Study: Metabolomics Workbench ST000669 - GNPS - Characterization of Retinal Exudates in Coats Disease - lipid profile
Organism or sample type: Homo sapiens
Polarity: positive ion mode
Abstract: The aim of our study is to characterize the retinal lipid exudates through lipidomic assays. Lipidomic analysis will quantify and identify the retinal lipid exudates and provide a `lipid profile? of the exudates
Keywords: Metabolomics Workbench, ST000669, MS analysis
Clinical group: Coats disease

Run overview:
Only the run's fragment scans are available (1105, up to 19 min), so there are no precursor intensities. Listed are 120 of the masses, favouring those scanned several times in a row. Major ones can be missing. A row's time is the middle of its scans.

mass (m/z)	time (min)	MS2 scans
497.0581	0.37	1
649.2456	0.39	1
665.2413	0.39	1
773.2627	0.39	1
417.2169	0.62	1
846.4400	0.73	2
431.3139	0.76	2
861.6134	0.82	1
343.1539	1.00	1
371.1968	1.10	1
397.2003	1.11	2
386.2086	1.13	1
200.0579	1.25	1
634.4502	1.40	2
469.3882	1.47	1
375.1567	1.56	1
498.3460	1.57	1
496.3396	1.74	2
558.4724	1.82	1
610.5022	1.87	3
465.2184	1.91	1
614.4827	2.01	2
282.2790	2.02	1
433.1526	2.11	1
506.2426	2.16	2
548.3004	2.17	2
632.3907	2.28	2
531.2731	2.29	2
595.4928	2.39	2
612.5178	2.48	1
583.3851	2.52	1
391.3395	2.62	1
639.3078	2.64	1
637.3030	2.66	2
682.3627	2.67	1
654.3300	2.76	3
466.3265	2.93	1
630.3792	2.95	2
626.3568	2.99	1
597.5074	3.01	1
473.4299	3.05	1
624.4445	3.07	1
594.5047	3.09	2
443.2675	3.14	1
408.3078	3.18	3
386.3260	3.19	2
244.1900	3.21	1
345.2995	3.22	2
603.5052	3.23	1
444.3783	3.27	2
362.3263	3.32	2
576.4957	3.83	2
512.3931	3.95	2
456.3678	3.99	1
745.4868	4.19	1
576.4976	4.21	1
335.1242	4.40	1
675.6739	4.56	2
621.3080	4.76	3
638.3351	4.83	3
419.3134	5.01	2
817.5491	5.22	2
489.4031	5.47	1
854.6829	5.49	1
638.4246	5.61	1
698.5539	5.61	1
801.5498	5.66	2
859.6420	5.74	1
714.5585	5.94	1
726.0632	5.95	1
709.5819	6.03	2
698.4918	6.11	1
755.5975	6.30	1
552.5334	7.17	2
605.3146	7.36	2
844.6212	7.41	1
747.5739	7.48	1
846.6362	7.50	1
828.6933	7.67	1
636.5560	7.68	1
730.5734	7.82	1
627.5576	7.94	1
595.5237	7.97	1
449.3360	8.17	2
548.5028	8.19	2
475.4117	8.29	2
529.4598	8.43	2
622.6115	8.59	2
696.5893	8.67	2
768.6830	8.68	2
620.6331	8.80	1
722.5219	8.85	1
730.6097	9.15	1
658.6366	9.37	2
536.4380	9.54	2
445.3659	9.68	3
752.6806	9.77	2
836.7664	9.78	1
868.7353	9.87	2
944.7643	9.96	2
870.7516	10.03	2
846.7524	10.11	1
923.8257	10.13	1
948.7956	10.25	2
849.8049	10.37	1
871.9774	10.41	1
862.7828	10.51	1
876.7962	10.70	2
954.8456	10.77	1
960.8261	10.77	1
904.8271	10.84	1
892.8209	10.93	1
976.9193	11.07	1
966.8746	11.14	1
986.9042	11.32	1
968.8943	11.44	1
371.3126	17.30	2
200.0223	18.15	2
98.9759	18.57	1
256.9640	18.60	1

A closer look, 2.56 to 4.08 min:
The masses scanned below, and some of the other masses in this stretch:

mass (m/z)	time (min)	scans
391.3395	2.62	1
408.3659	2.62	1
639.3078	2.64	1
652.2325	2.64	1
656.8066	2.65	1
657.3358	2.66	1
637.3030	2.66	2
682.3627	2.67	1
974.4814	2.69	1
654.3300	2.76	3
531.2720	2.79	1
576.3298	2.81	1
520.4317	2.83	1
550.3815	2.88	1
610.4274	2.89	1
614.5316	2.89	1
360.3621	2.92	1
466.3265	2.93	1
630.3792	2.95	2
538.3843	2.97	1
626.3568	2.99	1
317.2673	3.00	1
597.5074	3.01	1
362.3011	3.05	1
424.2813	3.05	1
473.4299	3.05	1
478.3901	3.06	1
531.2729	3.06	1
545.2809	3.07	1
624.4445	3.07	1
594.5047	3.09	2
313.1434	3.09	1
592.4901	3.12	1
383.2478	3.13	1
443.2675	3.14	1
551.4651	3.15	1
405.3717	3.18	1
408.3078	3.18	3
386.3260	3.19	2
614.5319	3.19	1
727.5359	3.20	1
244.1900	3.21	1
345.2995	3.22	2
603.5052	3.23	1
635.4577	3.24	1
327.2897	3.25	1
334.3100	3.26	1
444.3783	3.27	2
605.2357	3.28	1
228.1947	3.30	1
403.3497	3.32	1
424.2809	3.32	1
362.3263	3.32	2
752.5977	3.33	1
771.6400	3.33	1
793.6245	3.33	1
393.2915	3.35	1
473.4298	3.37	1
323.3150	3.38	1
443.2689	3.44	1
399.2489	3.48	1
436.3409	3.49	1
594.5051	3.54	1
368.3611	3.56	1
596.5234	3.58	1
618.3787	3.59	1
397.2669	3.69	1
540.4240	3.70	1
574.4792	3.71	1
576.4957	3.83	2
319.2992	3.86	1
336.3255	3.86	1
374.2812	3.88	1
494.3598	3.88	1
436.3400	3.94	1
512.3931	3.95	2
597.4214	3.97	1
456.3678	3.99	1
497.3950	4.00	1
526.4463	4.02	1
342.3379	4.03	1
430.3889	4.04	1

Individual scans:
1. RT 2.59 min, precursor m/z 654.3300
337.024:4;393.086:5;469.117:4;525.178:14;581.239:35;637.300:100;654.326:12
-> Ion formula probably C33H54NO8P2+.

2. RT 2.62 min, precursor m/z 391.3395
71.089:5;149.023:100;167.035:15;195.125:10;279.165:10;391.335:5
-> Ion formula C22H47O5+; adduct and structure open. This ion alone may not settle the call.

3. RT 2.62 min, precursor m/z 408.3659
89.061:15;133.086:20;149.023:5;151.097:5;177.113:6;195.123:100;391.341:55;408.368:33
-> [M+NH4]+ of C22H46O5; a weak lead is 2-[2-[2-(2-tetradecoxyethoxy)ethoxy]ethoxy]ethanol, CCCCCCCCCCCCCCOCCOCCOCCOCCO or something close to it. Class: Organooxygen compounds.
Peaks: 408.368 precursor; 391.341 C22H47O5+ (NH3 lost); 195.123 C8H19O5+; 151.097 C6H15O4+

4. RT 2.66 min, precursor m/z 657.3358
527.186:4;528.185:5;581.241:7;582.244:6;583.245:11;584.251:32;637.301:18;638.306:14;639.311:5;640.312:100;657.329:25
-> Losses from the precursor: NH3 to 640.312. Candidate ion formulas, none certain: C35H49N2O10+ 0.32.

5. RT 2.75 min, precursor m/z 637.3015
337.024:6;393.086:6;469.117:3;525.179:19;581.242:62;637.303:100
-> Ion formula probably C33H51O8P2+. This ion alone may not settle the call.
Peaks: 637.303 precursor; 581.242 C29H43O8P2+ (C4H8 lost); 525.179 C25H35O8P2+; 469.117 C21H27O8P2+; 393.086 C15H23O8P2+

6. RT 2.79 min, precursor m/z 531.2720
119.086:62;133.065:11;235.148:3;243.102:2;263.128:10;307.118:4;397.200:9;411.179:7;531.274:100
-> By mass alone: 119.086 C9H11+. Candidate ion formulas, none certain: C33H39O6+ 0.16.

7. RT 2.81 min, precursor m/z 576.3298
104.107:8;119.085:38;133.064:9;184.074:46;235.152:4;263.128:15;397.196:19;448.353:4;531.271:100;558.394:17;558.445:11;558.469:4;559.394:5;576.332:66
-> Losses from the precursor: C2H7N to 531.271. By mass alone: 104.107 C5H14NO+.

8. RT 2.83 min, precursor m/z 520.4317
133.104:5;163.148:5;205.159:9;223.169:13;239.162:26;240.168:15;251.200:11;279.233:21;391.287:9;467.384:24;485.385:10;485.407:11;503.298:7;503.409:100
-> Losses from the precursor: NH3 to 503.409.

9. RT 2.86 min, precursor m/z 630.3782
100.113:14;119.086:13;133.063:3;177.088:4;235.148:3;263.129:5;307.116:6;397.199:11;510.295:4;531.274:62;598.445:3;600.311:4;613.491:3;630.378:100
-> By mass alone: 119.086 C9H11+, 100.113 C6H14N+.

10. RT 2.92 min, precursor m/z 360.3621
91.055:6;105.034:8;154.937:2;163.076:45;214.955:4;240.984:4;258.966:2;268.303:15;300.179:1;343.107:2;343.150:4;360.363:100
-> Ion formula probably C25H46N+. This spectrum alone may not be enough to confirm it.

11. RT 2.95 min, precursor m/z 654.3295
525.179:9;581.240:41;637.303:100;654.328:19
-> [M+NH4]+ of C33H50O8P2; a weak lead is CC(C)(C)c1ccc(OP2(=O)OCC3(CO2)COP(=O)(Oc2ccc(C(C)(C)C)cc2C(C)(C)C)OC3)c(C(C)(C)C)c1 or something close to it.
Peaks: 654.328 precursor; 637.303 C33H51O8P2+ (NH3 lost); 581.240 C29H43O8P2+ (C4H11N lost); 525.179 C25H35O8P2+
Structure candidates for C33H50O8P2 [M+NH4]+, most likely first: CC(C)(C)c1ccc(OP2(=O)OCC3(CO2)COP(=O)(Oc2ccc(C(C)(C)C)cc2C(C)(C)C)OC3)c(C(C)(C)C)c1 (39%); not listed (61%)

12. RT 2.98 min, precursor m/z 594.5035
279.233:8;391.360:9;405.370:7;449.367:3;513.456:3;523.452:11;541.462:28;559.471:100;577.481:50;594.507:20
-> C36H68NO5+; most likely C36H64O5 as [M+NH4]+. No structure assigned.
Peaks: 594.507 precursor; 577.481 C36H65O5+ (NH3 lost); 559.471 C36H63O4+ (H2O + NH3 lost); 541.462 C36H61O3+ (2 H2O + NH3 lost); 523.452 C36H59O2+; 405.370 C27H49O2+; 391.360 C26H47O2+; 279.233 C18H31O2+

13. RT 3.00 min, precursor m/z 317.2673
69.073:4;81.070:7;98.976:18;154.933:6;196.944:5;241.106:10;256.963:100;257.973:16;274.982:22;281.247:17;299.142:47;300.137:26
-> Ion formula probably C18H37O4+. A better scan would help confirm this. Much of the strong signal is not assigned to this ion.

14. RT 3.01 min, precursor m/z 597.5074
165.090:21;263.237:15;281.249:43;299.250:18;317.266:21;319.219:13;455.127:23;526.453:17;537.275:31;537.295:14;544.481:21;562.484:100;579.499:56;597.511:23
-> Ion formula probably C36H69O6+.

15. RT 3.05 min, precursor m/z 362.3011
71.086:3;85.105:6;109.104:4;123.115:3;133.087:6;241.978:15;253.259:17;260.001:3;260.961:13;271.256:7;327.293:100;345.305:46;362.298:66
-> Candidate ion formulas, none certain: C23H40NO2+ 0.30.

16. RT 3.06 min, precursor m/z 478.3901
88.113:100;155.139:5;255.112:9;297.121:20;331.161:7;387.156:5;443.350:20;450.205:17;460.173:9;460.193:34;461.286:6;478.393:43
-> Ion formula C29H52NO4+; adduct and structure open. A better scan would help confirm this.
Peaks: 478.393 precursor; 443.350 C29H47O3+ (H2O + NH3 lost); 88.113 C5H14N+

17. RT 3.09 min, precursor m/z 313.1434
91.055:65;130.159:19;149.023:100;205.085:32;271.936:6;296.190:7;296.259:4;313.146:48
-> By mass alone: 130.159 C8H20N+, 91.055 C7H7+.

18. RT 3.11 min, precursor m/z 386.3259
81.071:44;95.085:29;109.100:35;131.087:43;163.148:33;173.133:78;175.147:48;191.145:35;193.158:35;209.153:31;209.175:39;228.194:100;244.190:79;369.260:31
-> Ion formula probably C22H44NO4+. A better scan would help confirm this.
Peaks: 244.190 C13H26NO3+; 209.153 C13H21O2+; 193.158 C13H21O+; 191.145 C13H19O+; 175.147 C13H19+; 173.133 C13H17+; 163.148 C12H19+; 131.087 C10H11+; 109.100 C8H13+; 95.085 C7H11+; 81.071 C6H9+

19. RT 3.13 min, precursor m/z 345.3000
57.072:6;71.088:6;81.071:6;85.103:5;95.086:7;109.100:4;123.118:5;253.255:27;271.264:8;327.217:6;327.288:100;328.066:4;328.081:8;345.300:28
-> Tentatively the lipid MG 17:0 (C20H40O4, [M+H]+).
Peaks: 345.300 precursor; 327.288 C20H39O3+ (H2O lost); 271.264 C17H35O2+ (C3H6O2 lost); 253.255 C17H33O+ (C3H8O3 lost); 123.118 C9H15+; 95.086 C7H11+; 85.103 C6H13+; 81.071 C6H9+

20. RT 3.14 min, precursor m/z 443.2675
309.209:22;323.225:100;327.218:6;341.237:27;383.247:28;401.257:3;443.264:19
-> Losses from the precursor: C2H4O2 to 383.247. Candidate ion formulas, none certain: C29H35N2O2+ 0.40; C20H45O6P2+ 0.10.

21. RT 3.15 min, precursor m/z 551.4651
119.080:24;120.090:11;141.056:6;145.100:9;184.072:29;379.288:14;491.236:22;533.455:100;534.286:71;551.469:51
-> Losses from the precursor: H2O to 533.455. By mass alone: 119.080 C4H11N2O2+.

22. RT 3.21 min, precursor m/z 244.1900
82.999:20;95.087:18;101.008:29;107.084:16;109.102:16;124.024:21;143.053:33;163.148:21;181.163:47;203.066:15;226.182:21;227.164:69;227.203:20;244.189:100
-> Ion formula C13H26NO3+; adduct and structure open. A better scan would help confirm this.

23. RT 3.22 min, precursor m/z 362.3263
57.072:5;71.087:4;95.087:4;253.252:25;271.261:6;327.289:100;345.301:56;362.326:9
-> Likely the lipid MG 17:0 (C20H40O4, [M+NH4]+).
Peaks: 362.326 precursor; 345.301 C20H41O4+ (NH3 lost); 327.289 C20H39O3+ (H2O + NH3 lost); 271.261 C17H35O2+ (C3H9NO2 lost); 253.252 C17H33O+; 71.087 C5H11+

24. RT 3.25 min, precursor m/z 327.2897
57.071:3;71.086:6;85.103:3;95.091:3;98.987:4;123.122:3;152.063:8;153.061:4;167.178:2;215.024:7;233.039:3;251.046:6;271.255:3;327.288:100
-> By mass alone: 167.178 C12H23+, 71.086 C5H11+, 57.071 C4H9+.

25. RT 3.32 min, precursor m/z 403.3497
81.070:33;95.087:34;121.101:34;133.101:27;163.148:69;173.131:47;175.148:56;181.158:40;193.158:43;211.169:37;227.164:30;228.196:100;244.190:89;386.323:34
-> Losses from the precursor: NH3 to 386.323. Candidate ion formulas, none certain: C22H47N2O4+ 0.54. If C22H47N2O4+: fragment formulas: 244.190 C13H26NO3+, 228.196 C13H26NO2+, 211.169 C13H23O2+, 193.158 C13H21O+, 181.158 C12H21O+, 175.148 C13H19+, 163.148 C12H19+, 133.101 C10H13+, 121.101 C9H13+, 95.087 C7H11+, 81.070 C6H9+.

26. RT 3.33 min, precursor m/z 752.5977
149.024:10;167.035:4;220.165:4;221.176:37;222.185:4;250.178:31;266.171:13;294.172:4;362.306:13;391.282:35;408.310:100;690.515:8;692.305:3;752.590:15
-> Candidate ion formulas, none certain: C44H82NO8+ 0.45.

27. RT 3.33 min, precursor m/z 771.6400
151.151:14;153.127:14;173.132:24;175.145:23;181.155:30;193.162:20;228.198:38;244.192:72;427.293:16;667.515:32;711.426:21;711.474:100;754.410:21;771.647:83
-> No annotation.

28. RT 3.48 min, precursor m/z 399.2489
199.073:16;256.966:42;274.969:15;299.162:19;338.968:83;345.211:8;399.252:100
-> Ion formula probably C18H40O7P+.

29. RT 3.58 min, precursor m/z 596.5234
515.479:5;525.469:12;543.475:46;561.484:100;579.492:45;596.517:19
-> Ion formula probably C36H70NO5+.
Peaks: 561.484 C36H65O4+ (H2O + NH3 lost); 543.475 C36H63O3+ (2 H2O + NH3 lost); 525.469 C36H61O2+; 515.479 C35H63O2+

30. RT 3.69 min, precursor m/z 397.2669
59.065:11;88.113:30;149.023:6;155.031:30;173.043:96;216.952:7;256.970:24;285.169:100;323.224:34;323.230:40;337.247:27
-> Losses from the precursor: C2H4O2 to 337.247. By mass alone: 88.113 C5H14N+.

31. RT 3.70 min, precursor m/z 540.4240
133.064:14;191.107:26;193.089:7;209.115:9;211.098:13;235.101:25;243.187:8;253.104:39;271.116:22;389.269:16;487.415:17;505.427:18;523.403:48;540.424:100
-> Ion formula probably C31H58NO6+.

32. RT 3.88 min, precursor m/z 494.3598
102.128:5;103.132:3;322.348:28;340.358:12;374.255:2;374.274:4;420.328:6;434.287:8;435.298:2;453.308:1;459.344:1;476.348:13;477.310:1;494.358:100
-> Likely the lipid LPE O-20:1 (C25H52NO6P, [M+H]+).
Peaks: 494.358 precursor; 476.348 C25H51NO5P+ (H2O lost); 420.328 C22H47NO4P+ (C3H6O2 lost); 340.358 C22H46NO+; 322.348 C22H44N+; 102.128 C6H16N+

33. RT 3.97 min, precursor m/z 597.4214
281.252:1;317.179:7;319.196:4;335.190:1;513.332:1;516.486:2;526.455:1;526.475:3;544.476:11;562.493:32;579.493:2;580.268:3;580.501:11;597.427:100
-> Ion formula C36H62KO4+; adduct and structure open. This ion alone may not settle the call.

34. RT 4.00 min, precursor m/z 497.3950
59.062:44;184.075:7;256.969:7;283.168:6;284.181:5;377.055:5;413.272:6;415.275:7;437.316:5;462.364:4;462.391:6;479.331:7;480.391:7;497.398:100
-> Ion formula probably C28H53N2O5+. This ion alone may not settle the call.

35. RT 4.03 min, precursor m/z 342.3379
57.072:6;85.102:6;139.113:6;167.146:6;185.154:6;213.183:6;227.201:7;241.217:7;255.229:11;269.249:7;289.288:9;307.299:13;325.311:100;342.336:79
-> Candidate ion formulas, none certain: C21H44NO2+ 0.56. If right, neutral C21H43NO2, [M+H]+. If C21H44NO2+: assigned product ions: 325.311 C21H41O2+, 307.299 C21H39O+, 289.288 C21H37+, 269.249 C17H33O2+, 241.217 C15H29O2+, 227.201 C14H27O2+, 185.154 C11H21O2+, 139.113 C9H15O+, 85.102 C6H13+.

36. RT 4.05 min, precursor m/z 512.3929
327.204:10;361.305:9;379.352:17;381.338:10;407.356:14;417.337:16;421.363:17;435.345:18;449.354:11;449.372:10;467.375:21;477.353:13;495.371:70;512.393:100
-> Losses from the precursor: NH3 to 495.371, CH3NO to 467.375.

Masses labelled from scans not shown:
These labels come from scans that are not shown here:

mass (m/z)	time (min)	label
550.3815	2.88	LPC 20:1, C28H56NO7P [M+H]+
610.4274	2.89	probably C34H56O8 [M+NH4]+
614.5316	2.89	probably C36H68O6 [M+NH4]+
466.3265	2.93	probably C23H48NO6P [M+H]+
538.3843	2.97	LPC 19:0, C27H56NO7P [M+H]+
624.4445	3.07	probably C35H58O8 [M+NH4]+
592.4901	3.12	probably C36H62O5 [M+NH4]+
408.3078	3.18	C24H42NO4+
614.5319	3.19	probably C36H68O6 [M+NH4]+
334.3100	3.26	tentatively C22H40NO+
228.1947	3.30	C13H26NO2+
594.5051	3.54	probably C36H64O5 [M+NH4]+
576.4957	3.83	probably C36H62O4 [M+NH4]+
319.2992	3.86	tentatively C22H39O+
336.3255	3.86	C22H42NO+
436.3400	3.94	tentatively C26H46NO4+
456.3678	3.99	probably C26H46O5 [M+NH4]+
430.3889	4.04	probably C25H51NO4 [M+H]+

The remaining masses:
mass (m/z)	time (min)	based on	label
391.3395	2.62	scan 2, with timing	probably [M+H]+ of the molecule that gives 408.3659 (C22H46O5), usually a lab contaminant
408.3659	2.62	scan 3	tentatively 2-[2-[2-(2-tetradecoxyethoxy)ethoxy]ethoxy]ethanol or an isomer, C22H46O5 [M+NH4]+, usually a lab contaminant
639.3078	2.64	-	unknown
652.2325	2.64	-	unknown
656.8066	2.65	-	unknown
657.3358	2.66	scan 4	unknown
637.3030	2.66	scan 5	tentatively C33H51O8P2+
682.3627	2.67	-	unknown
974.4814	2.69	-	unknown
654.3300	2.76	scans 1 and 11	tentatively CC(C)(C)c1ccc(OP2(=O)OCC3(CO2)COP(=O)(Oc2ccc(C(C)(C)C)cc2C(C)(C)C)OC3)c(C(C)(C)C)c1 or an isomer, C33H50O8P2 [M+NH4]+, usually a lab contaminant
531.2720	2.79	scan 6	unknown
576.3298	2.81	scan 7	unknown
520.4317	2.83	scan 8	unknown
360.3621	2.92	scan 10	tentatively C25H46N+
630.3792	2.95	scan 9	unknown
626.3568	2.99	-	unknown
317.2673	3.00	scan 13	tentatively C18H37O4+ (the spectrum may be mixed)
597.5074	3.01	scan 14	tentatively C36H69O6+
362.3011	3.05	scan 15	unknown
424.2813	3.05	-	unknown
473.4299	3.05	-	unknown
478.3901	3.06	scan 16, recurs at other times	probably C29H52NO4+ (perhaps background, or a peak's tail)
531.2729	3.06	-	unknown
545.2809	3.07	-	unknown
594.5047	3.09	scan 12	probably C36H64O5 [M+NH4]+
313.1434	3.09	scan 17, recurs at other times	unknown (perhaps background, or a peak's tail)
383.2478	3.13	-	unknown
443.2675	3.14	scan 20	unknown
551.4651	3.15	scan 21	unknown
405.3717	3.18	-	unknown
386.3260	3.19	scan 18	tentatively C22H44NO4+
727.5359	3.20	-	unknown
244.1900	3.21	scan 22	probably C13H26NO3+
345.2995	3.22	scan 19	tentatively MG 17:0, C20H40O4 [M+H]+
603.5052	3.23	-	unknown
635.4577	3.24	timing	probably [M+K]+ of the molecule that gives 614.5319 (C36H68O6)
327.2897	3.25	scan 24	unknown
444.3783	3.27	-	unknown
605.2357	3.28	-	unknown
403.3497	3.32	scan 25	unknown
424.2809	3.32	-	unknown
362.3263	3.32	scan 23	likely MG 17:0, C20H40O4 [M+NH4]+
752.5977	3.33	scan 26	unknown
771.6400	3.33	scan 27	unknown
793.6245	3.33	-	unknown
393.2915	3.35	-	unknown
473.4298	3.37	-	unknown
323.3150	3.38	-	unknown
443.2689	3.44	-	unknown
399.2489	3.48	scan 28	tentatively C18H40O7P+
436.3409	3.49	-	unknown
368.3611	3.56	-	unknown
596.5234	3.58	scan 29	tentatively C36H70NO5+
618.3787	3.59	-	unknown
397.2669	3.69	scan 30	unknown
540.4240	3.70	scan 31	tentatively C31H58NO6+
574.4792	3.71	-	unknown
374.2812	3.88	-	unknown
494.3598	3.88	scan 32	likely LPE O-20:1, C25H52NO6P [M+H]+
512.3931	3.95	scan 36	unknown
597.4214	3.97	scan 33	probably C36H62KO4+
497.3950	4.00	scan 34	tentatively C28H53N2O5+
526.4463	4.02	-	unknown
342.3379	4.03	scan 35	unknown

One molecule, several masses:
- At 2.62 min, 2 masses probably come from one molecule, tentatively 2-[2-[2-(2-tetradecoxyethoxy)ethoxy]ethoxy]ethanol or an isomer (C22H46O5), usually a lab contaminant: 408.3659 [M+NH4]+ and 391.3395 [M+H]+.
- At 3.19 min, 2 masses probably come from one molecule, C36H68O6: 614.5319 [M+NH4]+ and 635.4577 [M+K]+.